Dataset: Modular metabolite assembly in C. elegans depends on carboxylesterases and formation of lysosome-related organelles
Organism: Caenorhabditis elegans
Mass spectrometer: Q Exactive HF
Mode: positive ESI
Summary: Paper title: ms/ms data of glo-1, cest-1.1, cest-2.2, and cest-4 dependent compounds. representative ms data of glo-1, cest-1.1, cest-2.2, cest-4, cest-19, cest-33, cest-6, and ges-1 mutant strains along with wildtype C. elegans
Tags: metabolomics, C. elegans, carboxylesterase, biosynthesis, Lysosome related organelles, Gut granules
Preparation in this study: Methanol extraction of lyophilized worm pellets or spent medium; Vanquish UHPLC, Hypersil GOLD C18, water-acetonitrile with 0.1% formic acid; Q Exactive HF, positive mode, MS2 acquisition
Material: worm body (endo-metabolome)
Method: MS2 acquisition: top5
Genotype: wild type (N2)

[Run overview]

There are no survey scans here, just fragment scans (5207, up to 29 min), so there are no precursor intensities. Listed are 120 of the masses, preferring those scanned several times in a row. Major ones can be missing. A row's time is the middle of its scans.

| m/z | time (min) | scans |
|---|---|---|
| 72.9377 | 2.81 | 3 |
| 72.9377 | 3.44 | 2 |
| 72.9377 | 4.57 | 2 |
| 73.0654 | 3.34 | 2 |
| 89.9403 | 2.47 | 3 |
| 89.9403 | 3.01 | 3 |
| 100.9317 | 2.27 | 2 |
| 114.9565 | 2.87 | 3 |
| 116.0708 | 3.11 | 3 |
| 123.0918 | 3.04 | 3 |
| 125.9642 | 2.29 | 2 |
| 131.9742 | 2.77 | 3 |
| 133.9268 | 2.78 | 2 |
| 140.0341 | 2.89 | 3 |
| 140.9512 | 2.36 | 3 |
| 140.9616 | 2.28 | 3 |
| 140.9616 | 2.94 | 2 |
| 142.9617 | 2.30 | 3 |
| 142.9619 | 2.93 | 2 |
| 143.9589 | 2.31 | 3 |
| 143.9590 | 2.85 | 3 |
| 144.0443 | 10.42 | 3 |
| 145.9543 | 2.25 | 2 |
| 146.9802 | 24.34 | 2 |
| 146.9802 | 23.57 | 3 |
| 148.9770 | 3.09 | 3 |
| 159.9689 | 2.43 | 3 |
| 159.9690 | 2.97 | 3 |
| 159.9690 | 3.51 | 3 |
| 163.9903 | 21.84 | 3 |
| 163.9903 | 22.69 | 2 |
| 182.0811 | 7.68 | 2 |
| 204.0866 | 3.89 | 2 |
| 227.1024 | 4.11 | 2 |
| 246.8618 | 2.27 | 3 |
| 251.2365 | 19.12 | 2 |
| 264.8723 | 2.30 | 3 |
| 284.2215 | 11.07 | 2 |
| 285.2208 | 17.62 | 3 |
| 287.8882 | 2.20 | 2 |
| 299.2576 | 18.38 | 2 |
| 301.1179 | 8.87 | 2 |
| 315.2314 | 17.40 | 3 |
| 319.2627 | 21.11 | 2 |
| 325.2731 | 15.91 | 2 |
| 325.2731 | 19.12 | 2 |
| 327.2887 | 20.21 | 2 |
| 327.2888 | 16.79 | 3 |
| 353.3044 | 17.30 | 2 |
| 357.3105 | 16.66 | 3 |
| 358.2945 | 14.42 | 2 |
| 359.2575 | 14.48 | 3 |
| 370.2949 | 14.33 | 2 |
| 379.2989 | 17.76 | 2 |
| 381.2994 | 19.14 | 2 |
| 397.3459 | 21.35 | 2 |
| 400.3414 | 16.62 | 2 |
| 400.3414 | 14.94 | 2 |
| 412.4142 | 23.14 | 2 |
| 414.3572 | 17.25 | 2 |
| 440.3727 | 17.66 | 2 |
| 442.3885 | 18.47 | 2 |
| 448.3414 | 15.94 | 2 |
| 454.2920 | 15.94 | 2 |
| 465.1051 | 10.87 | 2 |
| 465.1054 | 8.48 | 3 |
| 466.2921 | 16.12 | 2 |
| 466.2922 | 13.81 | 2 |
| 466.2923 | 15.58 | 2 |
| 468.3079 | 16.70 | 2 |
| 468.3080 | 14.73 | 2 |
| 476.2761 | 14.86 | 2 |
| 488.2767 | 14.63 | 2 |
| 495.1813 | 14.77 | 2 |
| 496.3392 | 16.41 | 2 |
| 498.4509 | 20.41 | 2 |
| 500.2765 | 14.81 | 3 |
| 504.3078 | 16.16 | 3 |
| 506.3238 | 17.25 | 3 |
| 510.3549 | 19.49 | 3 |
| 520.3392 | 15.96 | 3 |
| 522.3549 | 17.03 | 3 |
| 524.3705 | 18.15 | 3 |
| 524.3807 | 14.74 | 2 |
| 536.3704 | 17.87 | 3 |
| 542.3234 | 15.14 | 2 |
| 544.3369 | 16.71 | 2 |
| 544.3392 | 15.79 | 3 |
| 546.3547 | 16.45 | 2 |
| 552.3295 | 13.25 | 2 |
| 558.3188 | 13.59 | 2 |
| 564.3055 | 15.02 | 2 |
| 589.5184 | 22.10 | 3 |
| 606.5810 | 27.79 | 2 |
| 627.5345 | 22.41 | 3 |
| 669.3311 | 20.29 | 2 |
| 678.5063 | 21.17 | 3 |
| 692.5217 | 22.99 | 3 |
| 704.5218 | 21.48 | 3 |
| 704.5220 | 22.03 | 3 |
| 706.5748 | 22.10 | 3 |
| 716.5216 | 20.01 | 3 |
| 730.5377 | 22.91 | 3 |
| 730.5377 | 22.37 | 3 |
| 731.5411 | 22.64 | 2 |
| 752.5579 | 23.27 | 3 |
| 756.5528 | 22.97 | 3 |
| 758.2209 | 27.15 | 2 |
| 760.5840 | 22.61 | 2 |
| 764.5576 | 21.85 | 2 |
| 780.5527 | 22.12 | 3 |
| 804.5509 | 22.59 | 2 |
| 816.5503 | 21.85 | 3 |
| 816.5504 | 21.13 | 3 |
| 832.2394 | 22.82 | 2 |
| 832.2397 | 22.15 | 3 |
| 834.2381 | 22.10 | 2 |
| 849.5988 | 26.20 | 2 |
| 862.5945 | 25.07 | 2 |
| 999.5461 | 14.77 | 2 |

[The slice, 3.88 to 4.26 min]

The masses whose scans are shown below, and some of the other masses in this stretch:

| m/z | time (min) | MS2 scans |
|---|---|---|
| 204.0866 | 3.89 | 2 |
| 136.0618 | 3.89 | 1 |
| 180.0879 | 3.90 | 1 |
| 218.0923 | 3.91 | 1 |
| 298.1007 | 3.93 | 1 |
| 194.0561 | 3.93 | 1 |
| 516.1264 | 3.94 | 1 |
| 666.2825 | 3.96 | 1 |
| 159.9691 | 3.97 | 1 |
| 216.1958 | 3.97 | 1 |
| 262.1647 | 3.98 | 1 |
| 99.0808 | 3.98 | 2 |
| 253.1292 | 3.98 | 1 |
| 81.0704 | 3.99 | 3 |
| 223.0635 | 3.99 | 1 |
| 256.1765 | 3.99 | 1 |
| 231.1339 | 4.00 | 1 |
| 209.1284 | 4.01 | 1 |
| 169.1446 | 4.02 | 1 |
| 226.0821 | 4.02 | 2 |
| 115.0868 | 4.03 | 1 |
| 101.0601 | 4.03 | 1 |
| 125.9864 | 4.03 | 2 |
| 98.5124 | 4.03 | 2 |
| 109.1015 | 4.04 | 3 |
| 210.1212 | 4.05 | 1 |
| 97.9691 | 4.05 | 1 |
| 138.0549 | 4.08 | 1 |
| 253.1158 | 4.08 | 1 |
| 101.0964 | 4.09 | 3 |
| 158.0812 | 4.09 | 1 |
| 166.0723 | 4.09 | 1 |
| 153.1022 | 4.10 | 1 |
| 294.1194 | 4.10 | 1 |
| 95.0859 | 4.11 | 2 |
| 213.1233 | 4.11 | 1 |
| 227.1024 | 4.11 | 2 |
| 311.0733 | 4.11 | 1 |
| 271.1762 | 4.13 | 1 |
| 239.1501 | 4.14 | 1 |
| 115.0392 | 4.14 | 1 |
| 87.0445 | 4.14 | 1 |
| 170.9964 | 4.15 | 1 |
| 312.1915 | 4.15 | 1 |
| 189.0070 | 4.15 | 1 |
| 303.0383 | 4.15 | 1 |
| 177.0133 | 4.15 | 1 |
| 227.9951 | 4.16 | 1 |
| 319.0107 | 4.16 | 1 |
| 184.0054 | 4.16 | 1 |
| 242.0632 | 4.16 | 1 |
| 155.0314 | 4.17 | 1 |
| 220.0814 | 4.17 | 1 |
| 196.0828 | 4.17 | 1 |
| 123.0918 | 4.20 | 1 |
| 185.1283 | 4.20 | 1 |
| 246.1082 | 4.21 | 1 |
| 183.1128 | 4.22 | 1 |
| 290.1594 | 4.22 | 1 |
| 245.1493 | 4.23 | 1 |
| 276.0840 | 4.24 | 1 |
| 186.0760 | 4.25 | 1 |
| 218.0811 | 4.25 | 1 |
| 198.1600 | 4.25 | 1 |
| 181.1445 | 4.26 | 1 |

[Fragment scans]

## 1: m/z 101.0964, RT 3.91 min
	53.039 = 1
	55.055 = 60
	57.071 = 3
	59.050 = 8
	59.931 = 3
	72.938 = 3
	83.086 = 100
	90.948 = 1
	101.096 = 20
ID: Losses from the precursor: H2O to 83.086, C2H6O to 55.055. Ion C6H13O+, likely [M+H]+ of C6H12O; structure open.

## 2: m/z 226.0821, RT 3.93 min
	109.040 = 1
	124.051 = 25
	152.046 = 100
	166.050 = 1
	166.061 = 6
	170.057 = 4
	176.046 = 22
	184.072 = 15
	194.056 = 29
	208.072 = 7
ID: Ion C9H12N3O4+, likely [M+H]+ of C9H11N3O4; structure open.

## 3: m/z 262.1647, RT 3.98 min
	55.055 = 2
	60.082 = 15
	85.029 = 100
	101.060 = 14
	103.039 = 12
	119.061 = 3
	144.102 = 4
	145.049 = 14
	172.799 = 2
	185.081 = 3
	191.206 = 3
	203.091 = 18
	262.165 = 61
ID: Fragments are those of a acylcarnitine. Mass fits CAR 5:0;O, C12H23NO5, as [M+H]+.

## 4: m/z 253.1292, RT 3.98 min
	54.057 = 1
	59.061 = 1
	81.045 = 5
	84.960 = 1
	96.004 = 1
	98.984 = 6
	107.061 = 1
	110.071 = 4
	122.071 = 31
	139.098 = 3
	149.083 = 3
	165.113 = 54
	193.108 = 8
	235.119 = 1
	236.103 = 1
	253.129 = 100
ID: Losses from the precursor: C2H4O2 to 193.108. Ion C11H17N4O3+, likely [M+H]+ of C11H16N4O3; structure open.
Ranked candidates for C11H16N4O3 [M+H]+:
  CC(=O)OC(C)C(=O)NCc1cnc(C)nc1N (in silico) (0.18)
  none of these (0.82)

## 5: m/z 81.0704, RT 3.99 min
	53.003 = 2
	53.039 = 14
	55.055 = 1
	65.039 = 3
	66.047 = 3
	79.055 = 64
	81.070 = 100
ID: Losses from the precursor: C2H4 to 53.039. By mass alone: 79.055 C6H7+.

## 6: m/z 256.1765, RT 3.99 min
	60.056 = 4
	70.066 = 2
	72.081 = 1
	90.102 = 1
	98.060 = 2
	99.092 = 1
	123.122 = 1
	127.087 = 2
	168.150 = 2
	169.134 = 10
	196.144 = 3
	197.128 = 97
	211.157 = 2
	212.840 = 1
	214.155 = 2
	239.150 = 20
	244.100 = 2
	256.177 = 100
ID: Ion C11H22N5O2+, likely [M+H]+ of C11H21N5O2; structure open.
Ranked candidates for C11H21N5O2 [M+H]+:
  CC(C)C1NC(=O)C(CCCNC(=N)N)NC1=O (in silico) (0.18)
  none of these (0.82)

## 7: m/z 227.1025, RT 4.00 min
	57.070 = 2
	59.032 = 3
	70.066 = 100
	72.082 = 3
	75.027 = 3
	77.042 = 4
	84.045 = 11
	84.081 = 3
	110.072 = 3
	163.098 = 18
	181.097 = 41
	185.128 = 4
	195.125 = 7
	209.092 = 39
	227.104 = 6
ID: Ion C10H15N2O4+, likely [M+H]+ of C10H14N2O4; structure open.
Ranked candidates for C10H14N2O4 [M+H]+:
  Cyclo(Pro-Glu), O=C(O)CCC1NC(=O)C2CCCN2C1=O (0.43)
  CC(C(=O)O)N1CC(=O)N2CCCC2C1=O (0.04)
  none of these (0.53)

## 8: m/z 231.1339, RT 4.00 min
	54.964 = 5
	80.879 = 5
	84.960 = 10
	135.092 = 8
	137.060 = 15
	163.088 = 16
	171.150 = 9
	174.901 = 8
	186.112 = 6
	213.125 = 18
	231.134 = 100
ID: Losses from the precursor: H2O to 213.125, CH3NO to 186.112. Best ion formula, uncertain: C10H19N2O4+.
Ranked candidates for C10H18N2O4 [M+H]+:
  CC(=O)NC1CN2CCC(O)C2C(O)C1O (0.09)
  CC(=O)NC1C(O)CCN2CC(O)C(O)C12 (0.03)
  none of these (0.88)

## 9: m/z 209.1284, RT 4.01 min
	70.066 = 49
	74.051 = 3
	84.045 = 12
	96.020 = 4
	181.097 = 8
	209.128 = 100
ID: Composition C11H17N2O2+; not identified further.

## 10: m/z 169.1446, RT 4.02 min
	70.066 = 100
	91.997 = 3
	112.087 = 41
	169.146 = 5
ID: Ion C8H17N4+, likely [M+H]+ of C8H16N4; structure open.
Ranked candidates for C8H16N4 [M+H]+:
  1,3,6,8-tetraazatricyclo[6.2.1.1(3,6)]dodecane, C1CN2CN1CN1CCN(C1)C2 (0.11)
  N-methyl-N-pyrrolidin-3-yl-4,5-dihydro-1H-imidazol-2-amine, CN(C1=NCCN1)C1CCNC1 (0.04)
  none of these (0.85)

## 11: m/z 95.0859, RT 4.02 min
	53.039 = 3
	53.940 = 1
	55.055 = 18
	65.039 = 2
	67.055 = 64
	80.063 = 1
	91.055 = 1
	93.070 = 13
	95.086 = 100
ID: Composition C7H11+; not identified further.
Ranked candidates for C7H12O [M+H-H2O]+:
  2E,4Z-Heptadien-1-ol, CCC=CC=CCO (0.13)
  none of these (0.87)

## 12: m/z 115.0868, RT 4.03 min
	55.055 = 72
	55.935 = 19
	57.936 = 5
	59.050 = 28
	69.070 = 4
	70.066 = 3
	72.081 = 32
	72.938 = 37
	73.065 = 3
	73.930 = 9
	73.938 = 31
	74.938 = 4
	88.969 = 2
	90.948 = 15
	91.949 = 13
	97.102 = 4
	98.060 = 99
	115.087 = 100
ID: Losses from the precursor: NH3 to 98.060, HNCO to 72.081. Ion C5H11N2O+, likely [M+H]+ of C5H10N2O; structure open.
Ranked candidates for C5H10N2O [M+H]+:
  pyrrolidine-1-carboxamide, NC(=O)N1CCCC1 (0.45)
  1,3-diazepan-2-one, O=C1NCCCCN1 (0.12)
  none of these (0.43)

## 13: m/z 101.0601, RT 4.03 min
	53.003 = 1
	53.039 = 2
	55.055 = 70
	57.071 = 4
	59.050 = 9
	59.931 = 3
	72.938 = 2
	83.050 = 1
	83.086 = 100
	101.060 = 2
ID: Losses from the precursor: CH2O2 to 55.055. Ion C5H9O2+, likely [M+H]+ of C5H8O2; structure open. Some main peaks are unassigned, so the spectrum may be mixed.

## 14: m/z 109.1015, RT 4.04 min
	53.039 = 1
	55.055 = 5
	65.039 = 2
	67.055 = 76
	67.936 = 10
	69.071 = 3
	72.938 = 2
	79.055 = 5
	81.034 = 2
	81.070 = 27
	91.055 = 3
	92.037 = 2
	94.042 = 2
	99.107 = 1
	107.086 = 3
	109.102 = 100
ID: Composition C8H13+; not identified further. May be an in-source fragment.

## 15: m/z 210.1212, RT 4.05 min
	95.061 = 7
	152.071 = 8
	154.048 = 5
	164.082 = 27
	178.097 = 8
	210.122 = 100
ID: Losses from the precursor: CH4O to 178.097.

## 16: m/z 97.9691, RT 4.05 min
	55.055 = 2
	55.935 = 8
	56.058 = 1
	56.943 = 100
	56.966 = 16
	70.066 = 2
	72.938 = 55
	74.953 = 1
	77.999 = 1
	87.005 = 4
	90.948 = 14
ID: Likely inorganic or metal-containing ion.

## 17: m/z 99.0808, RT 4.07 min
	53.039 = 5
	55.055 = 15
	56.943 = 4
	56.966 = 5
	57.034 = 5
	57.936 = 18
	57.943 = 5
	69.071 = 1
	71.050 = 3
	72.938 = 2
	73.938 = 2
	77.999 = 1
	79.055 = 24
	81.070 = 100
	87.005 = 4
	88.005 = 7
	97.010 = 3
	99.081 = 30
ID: Losses from the precursor: H2O to 81.070. Ion C6H11O+, likely [M+H]+ of C6H10O; structure open.
Ranked candidates for C6H10O [M+H]+:
  Cyclohexanone, O=C1CCCCC1 (0.10)
  none of these (0.90)

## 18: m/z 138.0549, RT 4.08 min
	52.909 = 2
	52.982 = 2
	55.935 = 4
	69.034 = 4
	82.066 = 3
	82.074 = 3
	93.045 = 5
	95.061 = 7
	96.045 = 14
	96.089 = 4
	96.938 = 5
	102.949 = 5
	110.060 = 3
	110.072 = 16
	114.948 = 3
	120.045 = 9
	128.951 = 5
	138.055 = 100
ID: Losses from the precursor: H2O to 120.045, CO to 110.060, C2H2O to 96.045. Best ion formula, uncertain: C7H8NO2+.

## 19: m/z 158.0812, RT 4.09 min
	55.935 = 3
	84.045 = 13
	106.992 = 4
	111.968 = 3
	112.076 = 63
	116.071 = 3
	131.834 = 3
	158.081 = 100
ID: Composition C7H12NO3+; not identified further. Class: Carboxylic acids and derivatives.
Ranked candidates:
  2-(ethylamino)pentanedioic acid, CCNC(CCC(=O)O)C(=O)O as [M+H-H2O]+ (0.10)
  1-ethyl-5-oxopyrrolidine-2-carboxylic acid, CCN1C(=O)CCC1C(=O)O as [M+H]+ (0.06)
  none of these (0.84)

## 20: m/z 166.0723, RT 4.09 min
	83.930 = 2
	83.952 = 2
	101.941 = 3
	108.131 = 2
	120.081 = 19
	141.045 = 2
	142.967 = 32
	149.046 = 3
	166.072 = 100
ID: Best ion formula, uncertain: C6H8N5O+.

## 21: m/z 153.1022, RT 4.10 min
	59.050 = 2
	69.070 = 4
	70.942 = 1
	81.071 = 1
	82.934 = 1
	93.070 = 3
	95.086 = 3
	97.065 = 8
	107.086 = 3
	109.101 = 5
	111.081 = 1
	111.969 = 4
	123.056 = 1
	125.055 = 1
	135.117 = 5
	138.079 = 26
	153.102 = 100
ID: Ion C8H13N2O+, likely [M+H]+ of C8H12N2O; structure open.

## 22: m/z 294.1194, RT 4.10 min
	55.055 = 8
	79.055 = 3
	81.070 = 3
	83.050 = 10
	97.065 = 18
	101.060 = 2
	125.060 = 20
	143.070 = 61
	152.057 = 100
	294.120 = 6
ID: Ion C12H16N5O4+, likely [M+H]+ of C12H15N5O4; structure open.
Ranked candidates for C12H15N5O4 [M+H]+:
  O=C(O)CCCCCC(=O)Nc1nc2[nH]cnc2c(=O)[nH]1 (in silico) (0.14)
  CC(=O)C1CC(n2cnc3c(=O)[nH]c(N)nc32)OC1CO (0.03)
  none of these (0.83)

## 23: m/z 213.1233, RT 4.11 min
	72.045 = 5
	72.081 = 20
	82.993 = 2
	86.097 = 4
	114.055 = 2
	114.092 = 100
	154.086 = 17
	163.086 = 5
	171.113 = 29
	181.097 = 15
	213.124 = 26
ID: Losses from the precursor: CH4O to 181.097, C2H2O to 171.113. Ion C10H17N2O3+, likely [M+H]+ of C10H16N2O3; structure open.
Ranked candidates:
  CC(=O)NCCCCNC(=O)CCC(=O)O as [M+H-H2O]+ (in silico) (0.07)
  C#CCOC(=O)NCCCCNC(C)=O as [M+H]+ (in silico) (0.04)
  none of these (0.89)

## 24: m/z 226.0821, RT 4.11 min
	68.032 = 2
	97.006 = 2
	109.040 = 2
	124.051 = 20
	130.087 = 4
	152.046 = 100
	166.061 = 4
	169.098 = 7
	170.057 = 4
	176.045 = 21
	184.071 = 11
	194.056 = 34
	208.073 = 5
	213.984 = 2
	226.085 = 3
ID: Ion C9H12N3O4+, likely [M+H]+ of C9H11N3O4; structure open.

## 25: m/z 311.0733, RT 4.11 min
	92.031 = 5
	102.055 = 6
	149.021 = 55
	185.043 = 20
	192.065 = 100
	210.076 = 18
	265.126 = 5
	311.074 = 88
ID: Losses from the precursor: C6H10O5 to 149.021. Best ion formula, uncertain: C12H16NaO8+.

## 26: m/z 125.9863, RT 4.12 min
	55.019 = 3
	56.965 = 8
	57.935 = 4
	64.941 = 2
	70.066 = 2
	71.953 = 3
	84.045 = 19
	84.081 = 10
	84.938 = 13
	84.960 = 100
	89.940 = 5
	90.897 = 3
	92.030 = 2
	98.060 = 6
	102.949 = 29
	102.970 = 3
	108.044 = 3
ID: Likely inorganic or metal-containing ion.

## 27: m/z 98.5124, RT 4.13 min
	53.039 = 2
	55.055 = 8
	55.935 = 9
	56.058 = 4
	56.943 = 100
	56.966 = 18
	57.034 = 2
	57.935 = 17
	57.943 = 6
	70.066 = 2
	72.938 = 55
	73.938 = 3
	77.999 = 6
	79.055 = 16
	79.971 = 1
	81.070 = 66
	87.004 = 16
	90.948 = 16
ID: Unknown.

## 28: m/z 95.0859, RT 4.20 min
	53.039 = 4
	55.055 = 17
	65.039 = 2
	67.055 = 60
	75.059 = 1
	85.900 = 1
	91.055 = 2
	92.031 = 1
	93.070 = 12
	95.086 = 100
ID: Composition C7H11+; not identified further.
Ranked candidates for C7H12O [M+H-H2O]+:
  2E,4Z-Heptadien-1-ol, CCC=CC=CCO (0.13)
  none of these (0.87)

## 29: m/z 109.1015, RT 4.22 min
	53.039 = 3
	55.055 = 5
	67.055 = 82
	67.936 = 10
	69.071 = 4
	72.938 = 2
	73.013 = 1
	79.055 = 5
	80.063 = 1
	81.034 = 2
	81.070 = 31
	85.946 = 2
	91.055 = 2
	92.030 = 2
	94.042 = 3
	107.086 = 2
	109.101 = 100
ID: Composition C8H13+; not identified further.

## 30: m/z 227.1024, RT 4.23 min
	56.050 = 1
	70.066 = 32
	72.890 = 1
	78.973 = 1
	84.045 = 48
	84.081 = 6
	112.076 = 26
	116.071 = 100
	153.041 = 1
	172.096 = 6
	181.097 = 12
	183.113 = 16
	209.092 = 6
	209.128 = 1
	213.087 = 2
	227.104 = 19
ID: Putatively PyroGlu-Pro (C10H14N2O4, [M+H]+): O=C1CCC(C(=O)N2CCCC2C(=O)O)N1

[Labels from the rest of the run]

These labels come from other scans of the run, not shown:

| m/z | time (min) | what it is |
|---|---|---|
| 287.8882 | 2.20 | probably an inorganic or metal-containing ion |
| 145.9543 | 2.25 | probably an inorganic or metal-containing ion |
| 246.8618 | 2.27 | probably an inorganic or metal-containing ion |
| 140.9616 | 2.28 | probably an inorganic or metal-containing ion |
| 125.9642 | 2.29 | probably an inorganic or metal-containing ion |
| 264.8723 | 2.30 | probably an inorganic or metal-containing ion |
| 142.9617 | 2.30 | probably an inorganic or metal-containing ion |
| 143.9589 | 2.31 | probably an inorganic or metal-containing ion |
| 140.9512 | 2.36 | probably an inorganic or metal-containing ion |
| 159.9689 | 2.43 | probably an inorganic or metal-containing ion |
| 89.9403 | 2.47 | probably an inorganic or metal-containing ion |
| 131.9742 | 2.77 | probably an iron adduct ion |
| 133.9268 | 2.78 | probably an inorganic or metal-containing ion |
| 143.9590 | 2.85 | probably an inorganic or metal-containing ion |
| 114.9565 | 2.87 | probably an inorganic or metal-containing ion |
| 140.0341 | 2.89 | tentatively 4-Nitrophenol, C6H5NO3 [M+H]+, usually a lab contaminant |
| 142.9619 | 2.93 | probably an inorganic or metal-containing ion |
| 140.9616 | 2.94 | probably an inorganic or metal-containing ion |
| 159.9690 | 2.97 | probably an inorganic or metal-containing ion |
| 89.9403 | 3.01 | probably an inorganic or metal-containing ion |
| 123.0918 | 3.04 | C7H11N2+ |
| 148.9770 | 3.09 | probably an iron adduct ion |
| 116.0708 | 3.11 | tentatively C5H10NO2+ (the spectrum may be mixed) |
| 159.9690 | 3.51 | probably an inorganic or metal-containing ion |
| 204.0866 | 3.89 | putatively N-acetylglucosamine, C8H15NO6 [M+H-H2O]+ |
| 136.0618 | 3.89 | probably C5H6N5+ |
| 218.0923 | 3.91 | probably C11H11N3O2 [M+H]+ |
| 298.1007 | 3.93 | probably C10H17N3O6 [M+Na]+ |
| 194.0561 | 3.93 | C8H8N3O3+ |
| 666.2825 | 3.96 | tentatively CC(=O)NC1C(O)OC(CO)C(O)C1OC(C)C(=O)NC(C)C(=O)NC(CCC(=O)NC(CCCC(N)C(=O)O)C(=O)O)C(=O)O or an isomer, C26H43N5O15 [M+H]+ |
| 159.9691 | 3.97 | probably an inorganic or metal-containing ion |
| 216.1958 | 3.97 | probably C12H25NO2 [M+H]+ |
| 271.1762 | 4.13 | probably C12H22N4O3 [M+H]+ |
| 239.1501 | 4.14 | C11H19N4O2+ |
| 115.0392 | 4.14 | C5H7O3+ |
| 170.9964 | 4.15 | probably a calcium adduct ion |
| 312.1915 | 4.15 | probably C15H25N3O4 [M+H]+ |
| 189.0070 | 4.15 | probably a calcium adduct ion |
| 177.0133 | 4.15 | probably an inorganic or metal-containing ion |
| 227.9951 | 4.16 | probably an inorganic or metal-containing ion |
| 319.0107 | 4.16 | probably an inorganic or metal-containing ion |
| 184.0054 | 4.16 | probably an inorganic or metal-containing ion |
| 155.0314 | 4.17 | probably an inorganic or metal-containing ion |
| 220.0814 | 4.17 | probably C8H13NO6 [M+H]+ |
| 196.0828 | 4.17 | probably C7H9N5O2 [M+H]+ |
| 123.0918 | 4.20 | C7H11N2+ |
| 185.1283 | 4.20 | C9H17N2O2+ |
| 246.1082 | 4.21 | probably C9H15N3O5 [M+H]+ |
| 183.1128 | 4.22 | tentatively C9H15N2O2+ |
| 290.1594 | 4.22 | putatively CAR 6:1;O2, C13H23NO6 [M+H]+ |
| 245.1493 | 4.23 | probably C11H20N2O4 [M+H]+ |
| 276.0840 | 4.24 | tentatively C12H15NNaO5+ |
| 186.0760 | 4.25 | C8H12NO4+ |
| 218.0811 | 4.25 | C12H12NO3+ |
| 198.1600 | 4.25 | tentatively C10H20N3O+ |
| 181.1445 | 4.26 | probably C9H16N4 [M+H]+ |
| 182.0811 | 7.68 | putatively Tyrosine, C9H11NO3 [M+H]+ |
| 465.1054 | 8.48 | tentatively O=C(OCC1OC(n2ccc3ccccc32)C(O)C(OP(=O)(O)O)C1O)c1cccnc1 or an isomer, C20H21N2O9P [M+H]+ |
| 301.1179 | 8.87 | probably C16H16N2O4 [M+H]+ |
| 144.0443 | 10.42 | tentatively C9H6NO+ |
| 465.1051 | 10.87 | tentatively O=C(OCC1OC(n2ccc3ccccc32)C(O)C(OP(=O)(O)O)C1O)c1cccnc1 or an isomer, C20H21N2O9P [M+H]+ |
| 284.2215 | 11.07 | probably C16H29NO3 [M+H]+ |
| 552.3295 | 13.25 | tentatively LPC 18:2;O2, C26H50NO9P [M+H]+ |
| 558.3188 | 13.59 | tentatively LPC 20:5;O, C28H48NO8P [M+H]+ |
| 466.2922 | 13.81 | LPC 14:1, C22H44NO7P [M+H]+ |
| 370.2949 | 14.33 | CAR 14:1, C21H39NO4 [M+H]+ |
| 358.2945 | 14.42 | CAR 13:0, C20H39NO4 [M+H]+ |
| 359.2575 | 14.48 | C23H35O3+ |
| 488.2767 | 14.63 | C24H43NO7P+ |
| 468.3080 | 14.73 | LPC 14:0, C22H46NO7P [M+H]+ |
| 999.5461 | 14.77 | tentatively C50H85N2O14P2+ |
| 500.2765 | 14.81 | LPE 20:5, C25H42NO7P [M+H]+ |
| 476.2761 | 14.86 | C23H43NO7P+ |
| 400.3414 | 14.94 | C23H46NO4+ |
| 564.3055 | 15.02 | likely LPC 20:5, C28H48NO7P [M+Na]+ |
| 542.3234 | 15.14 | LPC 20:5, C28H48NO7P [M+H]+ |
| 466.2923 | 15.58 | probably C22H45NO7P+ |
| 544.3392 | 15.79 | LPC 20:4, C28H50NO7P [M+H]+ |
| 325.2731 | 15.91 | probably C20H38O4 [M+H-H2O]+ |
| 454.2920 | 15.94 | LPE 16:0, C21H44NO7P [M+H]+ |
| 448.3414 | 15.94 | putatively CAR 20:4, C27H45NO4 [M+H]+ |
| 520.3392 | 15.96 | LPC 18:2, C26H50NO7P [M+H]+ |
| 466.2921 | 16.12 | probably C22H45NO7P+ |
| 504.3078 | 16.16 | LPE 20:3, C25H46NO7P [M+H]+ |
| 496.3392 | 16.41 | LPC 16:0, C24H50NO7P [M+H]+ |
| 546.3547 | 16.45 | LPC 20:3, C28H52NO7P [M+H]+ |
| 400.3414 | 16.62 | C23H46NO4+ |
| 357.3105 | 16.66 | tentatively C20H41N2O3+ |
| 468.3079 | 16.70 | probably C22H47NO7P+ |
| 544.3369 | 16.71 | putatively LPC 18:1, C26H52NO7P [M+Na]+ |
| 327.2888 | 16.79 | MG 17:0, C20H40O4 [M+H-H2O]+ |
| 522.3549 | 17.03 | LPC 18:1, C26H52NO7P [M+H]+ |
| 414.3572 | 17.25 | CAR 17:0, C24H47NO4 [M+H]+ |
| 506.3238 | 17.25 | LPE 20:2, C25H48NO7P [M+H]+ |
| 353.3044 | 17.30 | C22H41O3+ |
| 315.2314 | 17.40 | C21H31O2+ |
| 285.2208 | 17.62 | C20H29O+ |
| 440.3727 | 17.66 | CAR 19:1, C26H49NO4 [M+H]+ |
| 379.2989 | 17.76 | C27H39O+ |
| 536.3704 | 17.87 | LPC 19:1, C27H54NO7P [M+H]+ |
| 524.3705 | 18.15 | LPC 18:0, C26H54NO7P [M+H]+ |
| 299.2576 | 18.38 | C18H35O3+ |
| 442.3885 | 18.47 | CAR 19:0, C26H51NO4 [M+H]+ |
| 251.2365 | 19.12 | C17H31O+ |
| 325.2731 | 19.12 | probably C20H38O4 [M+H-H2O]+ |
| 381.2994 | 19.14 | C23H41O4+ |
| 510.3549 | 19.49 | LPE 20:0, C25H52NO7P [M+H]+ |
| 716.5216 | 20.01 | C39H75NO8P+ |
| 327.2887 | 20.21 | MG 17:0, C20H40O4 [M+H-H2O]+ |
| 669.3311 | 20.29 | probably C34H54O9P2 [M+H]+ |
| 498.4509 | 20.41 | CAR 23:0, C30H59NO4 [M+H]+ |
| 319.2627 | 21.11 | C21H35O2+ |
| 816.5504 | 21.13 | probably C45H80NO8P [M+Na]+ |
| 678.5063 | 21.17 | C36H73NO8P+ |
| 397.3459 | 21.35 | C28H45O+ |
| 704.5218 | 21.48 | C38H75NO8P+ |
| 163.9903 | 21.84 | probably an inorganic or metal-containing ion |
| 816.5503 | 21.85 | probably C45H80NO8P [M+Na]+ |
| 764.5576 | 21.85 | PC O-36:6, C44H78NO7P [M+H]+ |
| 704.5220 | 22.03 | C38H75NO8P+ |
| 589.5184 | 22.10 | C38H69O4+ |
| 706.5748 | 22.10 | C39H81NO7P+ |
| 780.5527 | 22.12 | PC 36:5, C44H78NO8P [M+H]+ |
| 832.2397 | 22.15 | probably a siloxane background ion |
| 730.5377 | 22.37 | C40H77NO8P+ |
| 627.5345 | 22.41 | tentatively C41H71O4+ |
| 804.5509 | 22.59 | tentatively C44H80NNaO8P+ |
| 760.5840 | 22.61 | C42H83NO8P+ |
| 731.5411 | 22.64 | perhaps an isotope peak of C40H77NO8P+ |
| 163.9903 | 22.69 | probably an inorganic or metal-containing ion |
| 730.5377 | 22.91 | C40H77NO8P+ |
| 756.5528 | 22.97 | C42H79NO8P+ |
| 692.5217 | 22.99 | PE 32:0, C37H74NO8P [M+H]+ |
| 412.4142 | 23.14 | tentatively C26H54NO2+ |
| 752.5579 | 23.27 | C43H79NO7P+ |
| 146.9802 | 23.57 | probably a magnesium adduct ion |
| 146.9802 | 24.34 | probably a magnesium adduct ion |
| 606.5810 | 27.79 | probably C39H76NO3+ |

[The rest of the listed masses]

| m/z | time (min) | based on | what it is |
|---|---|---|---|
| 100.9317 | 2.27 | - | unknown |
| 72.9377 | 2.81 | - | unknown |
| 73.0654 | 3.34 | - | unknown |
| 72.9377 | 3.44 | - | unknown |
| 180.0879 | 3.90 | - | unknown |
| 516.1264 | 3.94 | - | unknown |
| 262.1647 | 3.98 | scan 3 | CAR 5:0;O, C12H23NO5 [M+H]+ |
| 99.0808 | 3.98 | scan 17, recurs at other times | probably C6H10O [M+H]+ (perhaps background, or a peak's tail) |
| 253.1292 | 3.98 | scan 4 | probably C11H16N4O3 [M+H]+ |
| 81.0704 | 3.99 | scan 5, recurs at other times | unknown (perhaps background, or a peak's tail) |
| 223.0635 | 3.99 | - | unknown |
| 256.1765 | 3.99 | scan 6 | probably C11H21N5O2 [M+H]+ |
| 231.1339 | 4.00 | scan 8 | tentatively C10H19N2O4+ |
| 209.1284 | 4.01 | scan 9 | C11H17N2O2+ |
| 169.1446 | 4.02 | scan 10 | probably C8H16N4 [M+H]+ |
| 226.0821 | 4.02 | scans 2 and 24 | probably C9H11N3O4 [M+H]+ |
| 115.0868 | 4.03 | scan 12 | probably C5H10N2O [M+H]+ |
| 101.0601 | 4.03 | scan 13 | probably C5H8O2 [M+H]+ (the spectrum may be mixed) |
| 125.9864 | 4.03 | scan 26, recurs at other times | probably an inorganic or metal-containing ion (perhaps background, or a peak's tail) |
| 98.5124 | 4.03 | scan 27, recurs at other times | unknown (perhaps background, or a peak's tail) |
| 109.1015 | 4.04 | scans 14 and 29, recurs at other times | C8H13+ (perhaps background, or a peak's tail) |
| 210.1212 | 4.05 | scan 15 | unknown |
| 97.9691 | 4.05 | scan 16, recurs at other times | probably an inorganic or metal-containing ion (perhaps background, or a peak's tail) |
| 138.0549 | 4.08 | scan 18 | tentatively C7H8NO2+ |
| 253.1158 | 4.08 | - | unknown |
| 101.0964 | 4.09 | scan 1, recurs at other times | probably C6H12O [M+H]+ (perhaps background, or a peak's tail) |
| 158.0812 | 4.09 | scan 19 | C7H12NO3+ |
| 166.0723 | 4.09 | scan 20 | tentatively C6H8N5O+ |
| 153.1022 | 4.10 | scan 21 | probably C8H12N2O [M+H]+ |
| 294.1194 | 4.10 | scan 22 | probably C12H15N5O4 [M+H]+ |
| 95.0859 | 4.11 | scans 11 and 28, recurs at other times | C7H11+ (perhaps background, or a peak's tail) |
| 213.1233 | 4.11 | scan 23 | probably C10H16N2O3 [M+H]+ |
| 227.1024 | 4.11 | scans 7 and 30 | putatively PyroGlu-Pro, C10H14N2O4 [M+H]+ |
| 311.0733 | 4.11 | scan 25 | tentatively C12H16NaO8+ |
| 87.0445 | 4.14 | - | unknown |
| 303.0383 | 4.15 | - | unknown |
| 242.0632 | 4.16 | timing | probably [M+Na]+ of the molecule that gives 220.0814 (C8H13NO6) |
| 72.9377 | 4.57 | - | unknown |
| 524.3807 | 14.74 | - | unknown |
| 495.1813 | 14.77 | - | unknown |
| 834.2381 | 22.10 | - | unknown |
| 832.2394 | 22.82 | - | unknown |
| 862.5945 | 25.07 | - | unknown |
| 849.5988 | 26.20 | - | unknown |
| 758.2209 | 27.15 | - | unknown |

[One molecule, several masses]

- At 4.17 min, 2 masses probably come from one molecule, C8H13NO6: 220.0814 [M+H]+ and 242.0632 [M+Na]+.